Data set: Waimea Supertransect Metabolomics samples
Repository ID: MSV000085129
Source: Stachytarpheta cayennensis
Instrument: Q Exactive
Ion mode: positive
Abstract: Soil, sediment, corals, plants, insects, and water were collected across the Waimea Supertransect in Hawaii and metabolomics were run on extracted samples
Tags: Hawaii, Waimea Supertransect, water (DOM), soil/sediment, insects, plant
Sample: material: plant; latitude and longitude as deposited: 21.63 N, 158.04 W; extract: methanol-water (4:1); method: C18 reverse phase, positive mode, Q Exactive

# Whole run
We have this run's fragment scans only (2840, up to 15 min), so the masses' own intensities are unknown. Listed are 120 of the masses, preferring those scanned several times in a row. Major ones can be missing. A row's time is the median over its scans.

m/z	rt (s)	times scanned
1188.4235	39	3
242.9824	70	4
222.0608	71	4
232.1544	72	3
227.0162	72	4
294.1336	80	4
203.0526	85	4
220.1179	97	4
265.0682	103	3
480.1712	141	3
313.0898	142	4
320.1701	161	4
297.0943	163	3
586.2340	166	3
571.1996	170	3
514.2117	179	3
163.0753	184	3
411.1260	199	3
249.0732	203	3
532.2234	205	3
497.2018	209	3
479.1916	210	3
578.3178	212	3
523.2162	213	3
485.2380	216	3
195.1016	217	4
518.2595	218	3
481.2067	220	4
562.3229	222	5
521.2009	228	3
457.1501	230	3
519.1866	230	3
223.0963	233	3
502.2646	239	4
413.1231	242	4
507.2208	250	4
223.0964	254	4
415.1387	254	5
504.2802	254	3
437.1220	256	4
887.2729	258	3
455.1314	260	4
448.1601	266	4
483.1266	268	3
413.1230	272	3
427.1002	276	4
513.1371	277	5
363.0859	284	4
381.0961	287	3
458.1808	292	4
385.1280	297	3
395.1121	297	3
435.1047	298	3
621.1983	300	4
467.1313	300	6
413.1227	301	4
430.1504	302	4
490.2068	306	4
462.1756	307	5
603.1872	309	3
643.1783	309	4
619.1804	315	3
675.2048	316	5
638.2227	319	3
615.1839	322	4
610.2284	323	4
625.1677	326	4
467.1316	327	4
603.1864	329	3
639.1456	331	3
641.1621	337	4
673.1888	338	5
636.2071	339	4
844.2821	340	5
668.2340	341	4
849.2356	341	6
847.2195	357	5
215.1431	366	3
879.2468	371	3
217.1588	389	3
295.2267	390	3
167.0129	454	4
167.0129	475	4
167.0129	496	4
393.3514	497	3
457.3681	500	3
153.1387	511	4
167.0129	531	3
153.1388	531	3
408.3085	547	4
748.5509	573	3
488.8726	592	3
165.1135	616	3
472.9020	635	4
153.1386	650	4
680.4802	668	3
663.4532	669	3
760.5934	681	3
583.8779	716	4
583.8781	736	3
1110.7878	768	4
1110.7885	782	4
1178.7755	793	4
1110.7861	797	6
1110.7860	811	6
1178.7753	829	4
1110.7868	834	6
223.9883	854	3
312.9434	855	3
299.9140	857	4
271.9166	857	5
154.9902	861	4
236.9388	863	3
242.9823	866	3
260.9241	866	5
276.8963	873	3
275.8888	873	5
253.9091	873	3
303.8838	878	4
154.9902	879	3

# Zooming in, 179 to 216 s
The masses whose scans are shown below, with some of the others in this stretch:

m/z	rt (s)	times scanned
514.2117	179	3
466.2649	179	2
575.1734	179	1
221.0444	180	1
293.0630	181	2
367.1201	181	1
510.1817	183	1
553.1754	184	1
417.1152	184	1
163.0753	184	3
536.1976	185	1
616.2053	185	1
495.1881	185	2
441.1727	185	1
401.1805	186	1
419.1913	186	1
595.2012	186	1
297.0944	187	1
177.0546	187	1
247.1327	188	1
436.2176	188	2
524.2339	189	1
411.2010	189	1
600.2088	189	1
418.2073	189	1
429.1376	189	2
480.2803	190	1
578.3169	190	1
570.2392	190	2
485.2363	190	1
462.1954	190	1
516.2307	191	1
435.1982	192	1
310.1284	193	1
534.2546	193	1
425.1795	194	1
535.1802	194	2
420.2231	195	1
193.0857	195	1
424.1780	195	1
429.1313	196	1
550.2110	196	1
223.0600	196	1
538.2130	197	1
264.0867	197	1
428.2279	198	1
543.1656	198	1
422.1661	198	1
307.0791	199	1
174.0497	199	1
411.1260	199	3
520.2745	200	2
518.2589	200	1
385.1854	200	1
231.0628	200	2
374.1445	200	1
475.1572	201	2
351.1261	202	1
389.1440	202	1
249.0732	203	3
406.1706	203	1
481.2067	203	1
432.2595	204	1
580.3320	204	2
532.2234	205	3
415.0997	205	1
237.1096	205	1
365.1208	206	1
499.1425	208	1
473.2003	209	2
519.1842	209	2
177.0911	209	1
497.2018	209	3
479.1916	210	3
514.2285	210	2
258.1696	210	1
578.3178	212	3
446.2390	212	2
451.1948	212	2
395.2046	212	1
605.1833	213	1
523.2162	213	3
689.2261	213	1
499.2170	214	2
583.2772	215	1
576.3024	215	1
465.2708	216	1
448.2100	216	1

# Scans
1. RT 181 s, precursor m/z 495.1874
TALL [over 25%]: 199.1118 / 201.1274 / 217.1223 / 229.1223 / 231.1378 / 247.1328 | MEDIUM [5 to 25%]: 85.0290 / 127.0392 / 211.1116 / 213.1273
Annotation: Fragments with one fitting formula: 127.0392 C6H7O3+, 85.0290 C4H5O2+. Ranked ion formulas (unconfirmed): C24H31O11+ 0.37; C25H27N4O7+ 0.08. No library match.

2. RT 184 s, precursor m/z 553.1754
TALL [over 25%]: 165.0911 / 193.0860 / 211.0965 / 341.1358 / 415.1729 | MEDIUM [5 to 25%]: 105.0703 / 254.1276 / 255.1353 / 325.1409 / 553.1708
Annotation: Fragments with one fitting formula: 105.0703 C8H9+. Ranked ion formulas (unconfirmed): C27H29N4O7S+ 0.09. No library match.

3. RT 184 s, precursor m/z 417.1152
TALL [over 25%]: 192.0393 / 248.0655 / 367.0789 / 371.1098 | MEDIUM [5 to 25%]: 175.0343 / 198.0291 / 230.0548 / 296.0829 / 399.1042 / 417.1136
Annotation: C19H22NaO9+; most likely C19H22O9 as [M+Na]+. No structure assigned.
Peak formulas, by exact mass: m/z 417.1136 C19H22NaO9+ precursor | m/z 371.1098 C18H20NaO7+ | m/z 248.0655 C11H13NaO5+• | m/z 230.0548 C11H11NaO4+• | m/z 198.0291 C10H7NaO3+• | m/z 192.0393 C8H9NaO4+•

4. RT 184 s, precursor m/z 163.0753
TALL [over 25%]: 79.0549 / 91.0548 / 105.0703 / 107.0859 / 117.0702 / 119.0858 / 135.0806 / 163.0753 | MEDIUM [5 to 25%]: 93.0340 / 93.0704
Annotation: Ion formula C10H11O2+; adduct and structure open.
Peak formulas, by exact mass: m/z 163.0753 C10H11O2+ precursor | m/z 135.0806 C9H11O+ | m/z 119.0858 C9H11+ | m/z 117.0702 C9H9+ | m/z 107.0859 C8H11+ | m/z 105.0703 C8H9+ | m/z 93.0704 C7H9+ | m/z 93.0340 C6H5O+ | m/z 91.0548 C7H7+ | m/z 79.0549 C6H7+

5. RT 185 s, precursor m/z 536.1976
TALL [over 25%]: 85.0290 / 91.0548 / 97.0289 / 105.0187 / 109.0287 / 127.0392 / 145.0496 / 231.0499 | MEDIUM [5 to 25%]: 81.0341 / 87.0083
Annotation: C22H34NO14+; most likely C22H30O14 as [M+NH4]+. No structure assigned.
Peak formulas, by exact mass: m/z 231.0499 C9H11O7+ | m/z 145.0496 C6H9O4+ | m/z 127.0392 C6H7O3+ | m/z 109.0287 C6H5O2+ | m/z 105.0187 C3H5O4+ | m/z 97.0289 C5H5O2+ | m/z 91.0548 C7H7+ | m/z 87.0083 C3H3O3+ | m/z 85.0290 C4H5O2+ | m/z 81.0341 C5H5O+

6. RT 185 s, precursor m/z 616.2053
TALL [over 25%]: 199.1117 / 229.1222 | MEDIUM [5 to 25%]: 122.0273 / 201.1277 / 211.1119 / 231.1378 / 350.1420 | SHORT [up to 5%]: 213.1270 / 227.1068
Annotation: C27H38NO13S+; most likely C27H37NO13S as [M+H]+. No structure assigned.
Peak formulas, by exact mass: m/z 350.1420 C18H24NO4S+ | m/z 231.1378 C15H19O2+ | m/z 229.1222 C15H17O2+ | m/z 227.1068 C15H15O2+ | m/z 213.1270 C15H17O+ | m/z 211.1119 C15H15O+ | m/z 201.1277 C14H17O+ | m/z 199.1117 C14H15O+ | m/z 122.0273 C3H8NO2S+

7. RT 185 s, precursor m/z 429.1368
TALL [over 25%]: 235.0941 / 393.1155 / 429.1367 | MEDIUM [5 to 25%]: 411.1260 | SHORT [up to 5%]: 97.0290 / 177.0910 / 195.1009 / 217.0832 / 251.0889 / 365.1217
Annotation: Tentative composition C17H26NaO11+. This scan alone may not settle the call.
Peak formulas, by exact mass: m/z 429.1367 C17H26NaO11+ precursor | m/z 411.1260 C17H24NaO10+ | m/z 365.1217 C16H22NaO8+ | m/z 251.0889 C11H16NaO5+ | m/z 235.0941 C11H16NaO4+ | m/z 217.0832 C11H14NaO3+ | m/z 177.0910 C11H13O2+ | m/z 97.0290 C5H5O2+

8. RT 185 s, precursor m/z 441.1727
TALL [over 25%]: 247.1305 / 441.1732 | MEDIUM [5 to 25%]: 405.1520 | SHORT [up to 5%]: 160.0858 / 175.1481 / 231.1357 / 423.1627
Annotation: Tentative composition C19H30NaO10+.
Ranked candidates for C19H30O10 [M+Na]+: O=C(O)CCCCCCCCC1OC(O)CC1C1(O)C(=O)OC2C(O)COC21O: 0.24 | none of these: 0.76
Peak formulas, by exact mass: m/z 441.1732 C19H30NaO10+ precursor | m/z 423.1627 C19H28NaO9+ | m/z 247.1305 C13H20NaO3+ | m/z 231.1357 C13H20NaO2+ | m/z 175.1481 C13H19+

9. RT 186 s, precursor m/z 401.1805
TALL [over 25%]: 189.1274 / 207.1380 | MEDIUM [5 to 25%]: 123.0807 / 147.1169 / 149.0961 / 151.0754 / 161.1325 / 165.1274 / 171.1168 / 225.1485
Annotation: C19H29O9+; most likely C19H28O9 as [M+H]+. No structure assigned.
Peak formulas, by exact mass: m/z 225.1485 C13H21O3+ | m/z 207.1380 C13H19O2+ | m/z 189.1274 C13H17O+ | m/z 171.1168 C13H15+ | m/z 165.1274 C11H17O+ | m/z 161.1325 C12H17+ | m/z 151.0754 C9H11O2+ | m/z 149.0961 C10H13O+ | m/z 147.1169 C11H15+ | m/z 123.0807 C8H11O+

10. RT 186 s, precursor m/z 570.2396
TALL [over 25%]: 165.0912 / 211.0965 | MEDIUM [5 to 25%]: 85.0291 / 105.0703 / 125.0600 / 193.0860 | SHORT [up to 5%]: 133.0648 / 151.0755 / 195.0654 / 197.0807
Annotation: C23H40NO15+; most likely C23H36O15 as [M+NH4]+. No structure assigned.
Peak formulas, by exact mass: m/z 211.0965 C11H15O4+ | m/z 197.0807 C10H13O4+ | m/z 195.0654 C10H11O4+ | m/z 193.0860 C11H13O3+ | m/z 165.0912 C10H13O2+ | m/z 151.0755 C9H11O2+ | m/z 133.0648 C9H9O+ | m/z 125.0600 C7H9O2+ | m/z 105.0703 C8H9+ | m/z 85.0291 C4H5O2+

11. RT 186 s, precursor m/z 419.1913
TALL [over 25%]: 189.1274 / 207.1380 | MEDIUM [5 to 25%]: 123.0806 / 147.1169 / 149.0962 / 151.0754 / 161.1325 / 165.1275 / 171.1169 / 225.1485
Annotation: C19H31O10+; most likely C19H30O10 as [M+H]+. No structure assigned.
Peak formulas, by exact mass: m/z 225.1485 C13H21O3+ | m/z 207.1380 C13H19O2+ | m/z 189.1274 C13H17O+ | m/z 171.1169 C13H15+ | m/z 165.1275 C11H17O+ | m/z 161.1325 C12H17+ | m/z 151.0754 C9H11O2+ | m/z 149.0962 C10H13O+ | m/z 147.1169 C11H15+ | m/z 123.0806 C8H11O+

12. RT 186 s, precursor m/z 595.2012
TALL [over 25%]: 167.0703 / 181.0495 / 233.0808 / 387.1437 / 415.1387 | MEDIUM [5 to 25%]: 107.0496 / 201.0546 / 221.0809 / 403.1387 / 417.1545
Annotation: Tentatively COc1cc(C2OCC3(O)C(c4cc(OC)c(OC5OC(CO)C(O)C(O)C5O)c(OC)c4)OCC23O)cc(OC)c1O or a related isomer (C28H36O15, [M+H-H2O]+). Class: Lignan glycosides.
Peak formulas, by exact mass: m/z 417.1545 C22H25O8+ | m/z 415.1387 C22H23O8+ | m/z 403.1387 C21H23O8+ | m/z 387.1437 C21H23O7+ | m/z 233.0808 C13H13O4+ | m/z 221.0809 C12H13O4+ | m/z 201.0546 C12H9O3+ | m/z 181.0495 C9H9O4+ | m/z 167.0703 C9H11O3+ | m/z 107.0496 C7H7O+

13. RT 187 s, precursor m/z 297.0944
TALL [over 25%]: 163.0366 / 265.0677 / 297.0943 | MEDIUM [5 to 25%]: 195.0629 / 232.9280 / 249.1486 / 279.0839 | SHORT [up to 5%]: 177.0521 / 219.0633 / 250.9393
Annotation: C12H18NaO7+; most likely C12H18O7 as [M+Na]+. No structure assigned.
Peak formulas, by exact mass: m/z 297.0943 C12H18NaO7+ precursor | m/z 279.0839 C12H16NaO6+ | m/z 219.0633 C10H12NaO4+ | m/z 195.0629 C8H12NaO4+ | m/z 177.0521 C8H10NaO3+ | m/z 163.0366 C7H8NaO3+

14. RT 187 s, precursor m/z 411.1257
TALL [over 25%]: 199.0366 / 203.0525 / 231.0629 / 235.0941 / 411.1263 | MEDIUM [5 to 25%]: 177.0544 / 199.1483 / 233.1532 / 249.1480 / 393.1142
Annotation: C17H24NaO10+; most likely C17H24O10 as [M+Na]+. No structure assigned.
Peak formulas, by exact mass: m/z 411.1263 C17H24NaO10+ precursor | m/z 235.0941 C11H16NaO4+ | m/z 231.0629 C11H12NaO4+ | m/z 203.0525 C6H12NaO6+ | m/z 199.0366 C10H8NaO3+ | m/z 177.0544 C10H9O3+

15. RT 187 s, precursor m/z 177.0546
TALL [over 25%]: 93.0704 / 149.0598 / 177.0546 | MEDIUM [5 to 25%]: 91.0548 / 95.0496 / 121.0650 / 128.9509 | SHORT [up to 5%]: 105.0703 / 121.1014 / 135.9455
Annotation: Ion formula C10H9O3+; adduct and structure open. Class: Benzofurans.
Peak formulas, by exact mass: m/z 177.0546 C10H9O3+ precursor | m/z 149.0598 C9H9O2+ | m/z 121.0650 C8H9O+ | m/z 105.0703 C8H9+ | m/z 95.0496 C6H7O+ | m/z 93.0704 C7H9+ | m/z 91.0548 C7H7+

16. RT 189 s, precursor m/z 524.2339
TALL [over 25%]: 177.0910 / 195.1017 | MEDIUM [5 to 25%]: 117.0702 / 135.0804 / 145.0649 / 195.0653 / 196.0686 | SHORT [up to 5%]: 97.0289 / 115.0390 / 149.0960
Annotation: C22H38NO13+; most likely C22H34O13 as [M+NH4]+. No structure assigned.
Peak formulas, by exact mass: m/z 195.1017 C11H15O3+ | m/z 195.0653 C10H11O4+ | m/z 177.0910 C11H13O2+ | m/z 149.0960 C10H13O+ | m/z 145.0649 C10H9O+ | m/z 135.0804 C9H11O+ | m/z 117.0702 C9H9+ | m/z 115.0390 C5H7O3+ | m/z 97.0289 C5H5O2+

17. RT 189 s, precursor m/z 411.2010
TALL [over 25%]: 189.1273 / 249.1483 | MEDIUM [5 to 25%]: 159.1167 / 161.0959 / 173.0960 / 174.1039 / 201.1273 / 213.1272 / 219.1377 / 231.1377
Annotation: C21H31O8+; most likely C21H30O8 as [M+H]+. No structure assigned.
Peak formulas, by exact mass: m/z 249.1483 C15H21O3+ | m/z 231.1377 C15H19O2+ | m/z 219.1377 C14H19O2+ | m/z 213.1272 C15H17O+ | m/z 201.1273 C14H17O+ | m/z 189.1273 C13H17O+ | m/z 174.1039 C12H14O+• | m/z 173.0960 C12H13O+ | m/z 161.0959 C11H13O+ | m/z 159.1167 C12H15+

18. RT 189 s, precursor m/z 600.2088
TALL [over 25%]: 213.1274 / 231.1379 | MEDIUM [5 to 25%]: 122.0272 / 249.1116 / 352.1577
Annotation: Tentative composition C27H38NO12S+.
Peak formulas, by exact mass: m/z 352.1577 C18H26NO4S+ | m/z 231.1379 C15H19O2+ | m/z 213.1274 C15H17O+ | m/z 122.0272 C3H8NO2S+

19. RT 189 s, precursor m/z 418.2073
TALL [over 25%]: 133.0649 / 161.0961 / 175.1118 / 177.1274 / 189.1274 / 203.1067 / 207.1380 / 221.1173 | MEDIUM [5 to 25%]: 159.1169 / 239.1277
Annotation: Appears at about the same time as scan 9, and the two masses fit one molecule, C19H28O9, as [M+H]+ there and [M+NH4]+ here. The ion is then C19H32NO9+.
Peak formulas, by exact mass: m/z 239.1277 C13H19O4+ | m/z 221.1173 C13H17O3+ | m/z 207.1380 C13H19O2+ | m/z 203.1067 C13H15O2+ | m/z 189.1274 C13H17O+ | m/z 177.1274 C12H17O+ | m/z 175.1118 C12H15O+ | m/z 161.0961 C11H13O+ | m/z 159.1169 C12H15+ | m/z 133.0649 C9H9O+

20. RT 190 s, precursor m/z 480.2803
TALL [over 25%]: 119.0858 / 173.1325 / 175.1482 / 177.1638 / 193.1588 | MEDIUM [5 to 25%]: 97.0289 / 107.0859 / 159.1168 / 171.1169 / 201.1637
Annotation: Tentative composition C22H42NO10+.
Peak formulas, by exact mass: m/z 201.1637 C15H21+ | m/z 193.1588 C13H21O+ | m/z 177.1638 C13H21+ | m/z 175.1482 C13H19+ | m/z 173.1325 C13H17+ | m/z 171.1169 C13H15+ | m/z 159.1168 C12H15+ | m/z 119.0858 C9H11+ | m/z 107.0859 C8H11+ | m/z 97.0289 C5H5O2+

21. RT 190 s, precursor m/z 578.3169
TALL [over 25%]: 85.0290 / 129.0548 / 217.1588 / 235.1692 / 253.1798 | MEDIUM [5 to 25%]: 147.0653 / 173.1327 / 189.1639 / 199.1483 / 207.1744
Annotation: C27H48NO12+; most likely C27H44O12 as [M+NH4]+. No structure assigned.
Peak formulas, by exact mass: m/z 253.1798 C15H25O3+ | m/z 235.1692 C15H23O2+ | m/z 217.1588 C15H21O+ | m/z 207.1744 C14H23O+ | m/z 199.1483 C15H19+ | m/z 189.1639 C14H21+ | m/z 173.1327 C13H17+ | m/z 147.0653 C6H11O4+ | m/z 129.0548 C6H9O3+ | m/z 85.0290 C4H5O2+

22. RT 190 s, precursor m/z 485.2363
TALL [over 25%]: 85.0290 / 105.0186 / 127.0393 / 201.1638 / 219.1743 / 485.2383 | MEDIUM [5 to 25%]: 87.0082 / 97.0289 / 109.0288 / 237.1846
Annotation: C24H37O10+; most likely C24H36O10 as [M+H]+. No structure assigned.
Peak formulas, by exact mass: m/z 485.2383 C24H37O10+ precursor | m/z 237.1846 C15H25O2+ | m/z 219.1743 C15H23O+ | m/z 201.1638 C15H21+ | m/z 127.0393 C6H7O3+ | m/z 109.0288 C6H5O2+ | m/z 105.0186 C3H5O4+ | m/z 97.0289 C5H5O2+ | m/z 87.0082 C3H3O3+ | m/z 85.0290 C4H5O2+

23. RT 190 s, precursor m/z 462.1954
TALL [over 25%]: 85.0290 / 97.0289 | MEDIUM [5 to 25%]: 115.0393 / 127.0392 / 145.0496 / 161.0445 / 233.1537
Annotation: C20H32NO11+; most likely C20H28O11 as [M+NH4]+. No structure assigned.
Peak formulas, by exact mass: m/z 233.1537 C15H21O2+ | m/z 161.0445 C6H9O5+ | m/z 145.0496 C6H9O4+ | m/z 127.0392 C6H7O3+ | m/z 115.0393 C5H7O3+ | m/z 97.0289 C5H5O2+ | m/z 85.0290 C4H5O2+

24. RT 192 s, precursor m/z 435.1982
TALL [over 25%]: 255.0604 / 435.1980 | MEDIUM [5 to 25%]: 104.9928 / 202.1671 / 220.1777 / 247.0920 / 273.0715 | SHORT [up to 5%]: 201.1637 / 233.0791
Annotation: No confident formula. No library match.

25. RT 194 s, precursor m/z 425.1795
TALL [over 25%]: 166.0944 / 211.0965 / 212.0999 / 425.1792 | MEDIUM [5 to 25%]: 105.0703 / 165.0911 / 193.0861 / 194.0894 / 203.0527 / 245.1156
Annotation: Tentative composition C19H30NaO9+. This scan alone may not settle the call.

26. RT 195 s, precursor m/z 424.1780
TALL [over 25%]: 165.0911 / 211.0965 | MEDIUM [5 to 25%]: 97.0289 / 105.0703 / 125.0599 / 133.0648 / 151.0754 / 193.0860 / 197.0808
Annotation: Fragments with one fitting formula: 125.0599 C7H9O2+, 105.0703 C8H9+, 97.0289 C5H5O2+. Ranked ion formulas (unconfirmed): C21H30NO6S+ 0.14. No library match.

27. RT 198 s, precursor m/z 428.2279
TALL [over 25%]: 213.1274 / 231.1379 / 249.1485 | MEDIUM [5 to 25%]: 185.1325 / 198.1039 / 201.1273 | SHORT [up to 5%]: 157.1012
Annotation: Tentatively Pteroside D, Cc1cc2c(c(C)c1CCOC1OC(CO)C(O)C(O)C1O)C(=O)C(C)(C)C2O or a related isomer (C21H30O8, [M+NH4]+).
Ranked candidates for C21H30O8 [M+NH4]+: Pteroside D, Cc1cc2c(c(C)c1CCOC1OC(CO)C(O)C(O)C1O)C(=O)C(C)(C)C2O: 0.31 | Pteroside A, Cc1cc2c(c(C)c1CCOC1OC(CO)C(O)C(O)C1O)C(=O)C(C)(CO)C2: 0.24 | Cc1cc2c(c(CO)c1CCOC1OC(CO)C(O)C(O)C1O)C(=O)C(C)C2C: 0.04 | none of these: 0.41
Peak formulas, by exact mass: m/z 249.1485 C15H21O3+ | m/z 231.1379 C15H19O2+ | m/z 213.1274 C15H17O+ | m/z 201.1273 C14H17O+ | m/z 198.1039 C14H14O+• | m/z 185.1325 C14H17+ | m/z 157.1012 C12H13+

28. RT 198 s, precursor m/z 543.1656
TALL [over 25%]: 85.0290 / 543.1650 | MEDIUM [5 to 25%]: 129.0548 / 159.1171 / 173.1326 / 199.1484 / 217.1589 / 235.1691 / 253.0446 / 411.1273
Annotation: Fragments with one fitting formula: 173.1326 C13H17+, 159.1171 C12H15+, 129.0548 C6H9O3+, 85.0290 C4H5O2+. No confident formula. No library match.

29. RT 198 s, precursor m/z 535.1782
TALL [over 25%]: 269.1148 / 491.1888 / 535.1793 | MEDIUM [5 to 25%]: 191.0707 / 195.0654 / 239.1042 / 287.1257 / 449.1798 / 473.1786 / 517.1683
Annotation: Tentative composition C24H32NaO12+. This scan alone may not settle the call.
Peak formulas, by exact mass: m/z 535.1793 C24H32NaO12+ precursor | m/z 517.1683 C24H30NaO11+ | m/z 491.1888 C23H32NaO10+ | m/z 473.1786 C23H30NaO9+ | m/z 449.1798 C21H30NaO9+ | m/z 287.1257 C15H20NaO4+ | m/z 269.1148 C15H18NaO3+ | m/z 239.1042 C14H16NaO2+ | m/z 195.0654 C10H11O4+ | m/z 191.0707 C11H11O3+

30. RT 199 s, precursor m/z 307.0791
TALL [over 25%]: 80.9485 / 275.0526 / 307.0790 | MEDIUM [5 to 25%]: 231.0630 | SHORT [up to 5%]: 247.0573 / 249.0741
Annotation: C13H16NaO7+; most likely C13H16O7 as [M+Na]+. No structure assigned.
Peak formulas, by exact mass: m/z 307.0790 C13H16NaO7+ precursor | m/z 275.0526 C12H12NaO6+ | m/z 249.0741 C11H14NaO5+ | m/z 247.0573 C11H12NaO5+ | m/z 231.0630 C11H12NaO4+

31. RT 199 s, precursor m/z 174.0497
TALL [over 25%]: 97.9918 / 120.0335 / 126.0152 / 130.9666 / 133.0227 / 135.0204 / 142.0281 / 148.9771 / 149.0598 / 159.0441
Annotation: No confident formula. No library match.

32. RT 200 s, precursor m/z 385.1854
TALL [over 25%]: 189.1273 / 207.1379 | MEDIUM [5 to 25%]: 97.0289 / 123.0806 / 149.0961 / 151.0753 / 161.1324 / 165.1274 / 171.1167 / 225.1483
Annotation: C19H29O8+; most likely C19H28O8 as [M+H]+. No structure assigned.
Peak formulas, by exact mass: m/z 225.1483 C13H21O3+ | m/z 207.1379 C13H19O2+ | m/z 189.1273 C13H17O+ | m/z 171.1167 C13H15+ | m/z 165.1274 C11H17O+ | m/z 161.1324 C12H17+ | m/z 151.0753 C9H11O2+ | m/z 149.0961 C10H13O+ | m/z 123.0806 C8H11O+ | m/z 97.0289 C5H5O2+

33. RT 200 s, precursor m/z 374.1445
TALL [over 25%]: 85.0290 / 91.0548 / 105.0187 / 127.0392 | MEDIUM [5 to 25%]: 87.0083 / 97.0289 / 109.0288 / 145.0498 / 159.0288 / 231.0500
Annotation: Tentatively O=C(O)CC(=O)OCC1OC(OCc2ccccc2)C(O)C(O)C1O or a related isomer (C16H20O9, [M+NH4]+).
Peak formulas, by exact mass: m/z 231.0500 C9H11O7+ | m/z 159.0288 C6H7O5+ | m/z 145.0498 C6H9O4+ | m/z 127.0392 C6H7O3+ | m/z 109.0288 C6H5O2+ | m/z 105.0187 C3H5O4+ | m/z 97.0289 C5H5O2+ | m/z 91.0548 C7H7+ | m/z 87.0083 C3H3O3+ | m/z 85.0290 C4H5O2+

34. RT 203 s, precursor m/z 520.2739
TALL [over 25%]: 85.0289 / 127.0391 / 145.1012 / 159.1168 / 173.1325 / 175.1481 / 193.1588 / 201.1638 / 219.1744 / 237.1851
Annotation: C24H42NO11+; most likely C24H38O11 as [M+NH4]+. No structure assigned.
Peak formulas, by exact mass: m/z 237.1851 C15H25O2+ | m/z 219.1744 C15H23O+ | m/z 201.1638 C15H21+ | m/z 193.1588 C13H21O+ | m/z 175.1481 C13H19+ | m/z 173.1325 C13H17+ | m/z 159.1168 C12H15+ | m/z 145.1012 C11H13+ | m/z 127.0391 C6H7O3+ | m/z 85.0289 C4H5O2+

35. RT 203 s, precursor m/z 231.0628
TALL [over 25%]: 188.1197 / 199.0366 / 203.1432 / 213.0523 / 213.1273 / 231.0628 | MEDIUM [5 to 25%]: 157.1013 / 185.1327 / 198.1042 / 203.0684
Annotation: C11H12NaO4+; most likely C11H12O4 as [M+Na]+. No structure assigned.

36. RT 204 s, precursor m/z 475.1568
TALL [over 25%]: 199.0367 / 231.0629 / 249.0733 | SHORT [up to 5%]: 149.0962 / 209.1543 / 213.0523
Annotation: Ion formula C22H28NaO10+; adduct and structure open.
Peak formulas, by exact mass: m/z 249.0733 C11H14NaO5+ | m/z 231.0629 C11H12NaO4+ | m/z 213.0523 C11H10NaO3+ | m/z 209.1543 C13H21O2+ | m/z 199.0367 C10H8NaO3+ | m/z 149.0962 C10H13O+

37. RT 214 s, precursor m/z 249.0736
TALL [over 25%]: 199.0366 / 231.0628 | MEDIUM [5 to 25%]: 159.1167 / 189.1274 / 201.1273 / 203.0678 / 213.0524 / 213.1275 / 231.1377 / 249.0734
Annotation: Tentatively Genipin, COC(=O)C1=COC(O)C2C(CO)=CCC12 (C11H14O5, [M+Na]+).
Ranked candidates for C11H14O5 [M+Na]+: Genipin, COC(=O)C1=COC(O)C2C(CO)=CCC12: 0.59 | COC(=O)C1=C2CCC(C)=C2C(O)OC1O: 0.05 | none of these: 0.36
Peak formulas, by exact mass: m/z 249.0734 C11H14NaO5+ precursor | m/z 231.0628 C11H12NaO4+ | m/z 203.0678 C10H12NaO3+

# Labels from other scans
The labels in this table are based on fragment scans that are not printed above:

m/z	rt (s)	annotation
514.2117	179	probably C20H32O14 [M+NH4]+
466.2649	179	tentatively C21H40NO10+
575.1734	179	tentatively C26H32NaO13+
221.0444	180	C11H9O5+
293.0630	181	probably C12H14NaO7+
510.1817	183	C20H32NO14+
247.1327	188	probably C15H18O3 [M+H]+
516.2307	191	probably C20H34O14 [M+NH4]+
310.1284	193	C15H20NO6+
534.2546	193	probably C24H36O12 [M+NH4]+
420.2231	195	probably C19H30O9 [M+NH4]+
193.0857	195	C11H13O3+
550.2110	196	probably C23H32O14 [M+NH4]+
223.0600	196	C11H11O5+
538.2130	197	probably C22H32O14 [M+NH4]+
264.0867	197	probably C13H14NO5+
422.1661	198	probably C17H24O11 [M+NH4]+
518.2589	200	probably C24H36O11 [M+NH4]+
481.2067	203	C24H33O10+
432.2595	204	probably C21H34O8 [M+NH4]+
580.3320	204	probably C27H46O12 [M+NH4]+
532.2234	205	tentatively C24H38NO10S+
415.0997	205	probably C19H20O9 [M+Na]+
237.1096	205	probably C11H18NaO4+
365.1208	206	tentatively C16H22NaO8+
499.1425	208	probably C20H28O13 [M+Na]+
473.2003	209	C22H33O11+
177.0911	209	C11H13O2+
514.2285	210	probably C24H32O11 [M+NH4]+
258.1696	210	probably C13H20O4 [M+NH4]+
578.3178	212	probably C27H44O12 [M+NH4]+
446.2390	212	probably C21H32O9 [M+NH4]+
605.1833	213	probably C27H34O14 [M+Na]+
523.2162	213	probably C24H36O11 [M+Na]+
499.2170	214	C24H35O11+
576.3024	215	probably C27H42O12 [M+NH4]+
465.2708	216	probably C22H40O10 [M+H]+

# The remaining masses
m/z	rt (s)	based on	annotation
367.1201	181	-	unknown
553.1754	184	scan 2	unknown
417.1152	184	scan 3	probably C19H22O9 [M+Na]+
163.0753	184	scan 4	C10H11O2+
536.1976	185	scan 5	probably C22H30O14 [M+NH4]+
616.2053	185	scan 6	probably C27H37NO13S [M+H]+
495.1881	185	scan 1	unknown
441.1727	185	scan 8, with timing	probably [M+Na]+ of the molecule that gives 419.1913 (C19H30O10)
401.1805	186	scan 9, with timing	probably [M+H-H2O]+ of the molecule that gives 419.1913 (C19H30O10)
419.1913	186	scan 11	probably C19H30O10 [M+H]+
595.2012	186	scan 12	tentatively COc1cc(C2OCC3(O)C(c4cc(OC)c(OC5OC(CO)C(O)C(O)C5O)c(OC)c4)OCC23O)cc(OC)c1O or an isomer, C28H36O15 [M+H-H2O]+
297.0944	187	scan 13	probably C12H18O7 [M+Na]+
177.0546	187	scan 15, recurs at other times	C10H9O3+ (perhaps background, or a peak's tail)
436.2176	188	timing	probably [M+NH4]+ of the molecule that gives 419.1913 (C19H30O10)
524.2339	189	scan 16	probably C22H34O13 [M+NH4]+
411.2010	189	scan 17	probably C21H30O8 [M+H]+
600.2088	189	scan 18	tentatively C27H38NO12S+
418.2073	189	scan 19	probably C19H28O9 [M+NH4]+
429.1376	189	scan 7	tentatively C17H26NaO11+
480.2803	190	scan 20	tentatively C22H42NO10+
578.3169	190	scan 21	probably C27H44O12 [M+NH4]+
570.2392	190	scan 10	probably C23H36O15 [M+NH4]+
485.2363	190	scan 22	probably C24H36O10 [M+H]+
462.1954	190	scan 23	probably C20H28O11 [M+NH4]+
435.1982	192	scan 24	unknown
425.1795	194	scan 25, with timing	probably [M+Na]+ of the molecule that gives 420.2231 (C19H30O9)
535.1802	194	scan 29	tentatively C24H32NaO12+
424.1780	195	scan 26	unknown
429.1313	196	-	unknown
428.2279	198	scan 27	tentatively Pteroside D or an isomer, C21H30O8 [M+NH4]+
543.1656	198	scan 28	unknown
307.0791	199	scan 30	probably C13H16O7 [M+Na]+
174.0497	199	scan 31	unknown
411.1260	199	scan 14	probably C17H24O10 [M+Na]+
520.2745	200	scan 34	probably C24H38O11 [M+NH4]+
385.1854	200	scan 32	probably C19H28O8 [M+H]+
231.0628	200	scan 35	probably C11H12O4 [M+Na]+
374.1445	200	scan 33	tentatively O=C(O)CC(=O)OCC1OC(OCc2ccccc2)C(O)C(O)C1O or an isomer, C16H20O9 [M+NH4]+
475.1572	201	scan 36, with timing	probably [2M+Na]+ of the molecule that gives 249.0732 (tentatively Genipin)
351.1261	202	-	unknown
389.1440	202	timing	probably [M+H]+ of the molecule that gives 411.1260 (C17H24O10)
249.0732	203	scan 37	tentatively Genipin, C11H14O5 [M+Na]+
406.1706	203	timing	probably [M+NH4]+ of the molecule that gives 411.1260 (C17H24O10)
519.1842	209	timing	probably [M+Na]+ of the molecule that gives 514.2285 (C24H32O11)
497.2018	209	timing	probably [M+H]+ of the molecule that gives 514.2285 (C24H32O11)
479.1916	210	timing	probably [M+H-H2O]+ of the molecule that gives 514.2285 (C24H32O11)
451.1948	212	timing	probably [M+Na]+ of the molecule that gives 446.2390 (C21H32O9)
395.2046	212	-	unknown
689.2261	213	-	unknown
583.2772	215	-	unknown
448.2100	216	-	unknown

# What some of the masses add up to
- At 186 s, 4 masses probably come from one molecule, C19H30O10: 419.1913 [M+H]+, 441.1727 [M+Na]+, 436.2176 [M+NH4]+ and 401.1805 [M+H-H2O]+.
- At 195 s, 2 masses probably come from one molecule, C19H30O9: 420.2231 [M+NH4]+ and 425.1795 [M+Na]+.
- At 199 s, 3 masses probably come from one molecule, C17H24O10: 411.1260 [M+Na]+, 389.1440 [M+H]+ and 406.1706 [M+NH4]+.
- At 203 s, 2 masses probably come from one molecule, tentatively Genipin (C11H14O5): 249.0732 [M+Na]+ and 475.1572 [2M+Na]+.
- At 210 s, 4 masses probably come from one molecule, C24H32O11: 514.2285 [M+NH4]+, 497.2018 [M+H]+, 519.1842 [M+Na]+ and 479.1916 [M+H-H2O]+.
- At 212 s, 2 masses probably come from one molecule, C21H32O9: 446.2390 [M+NH4]+ and 451.1948 [M+Na]+.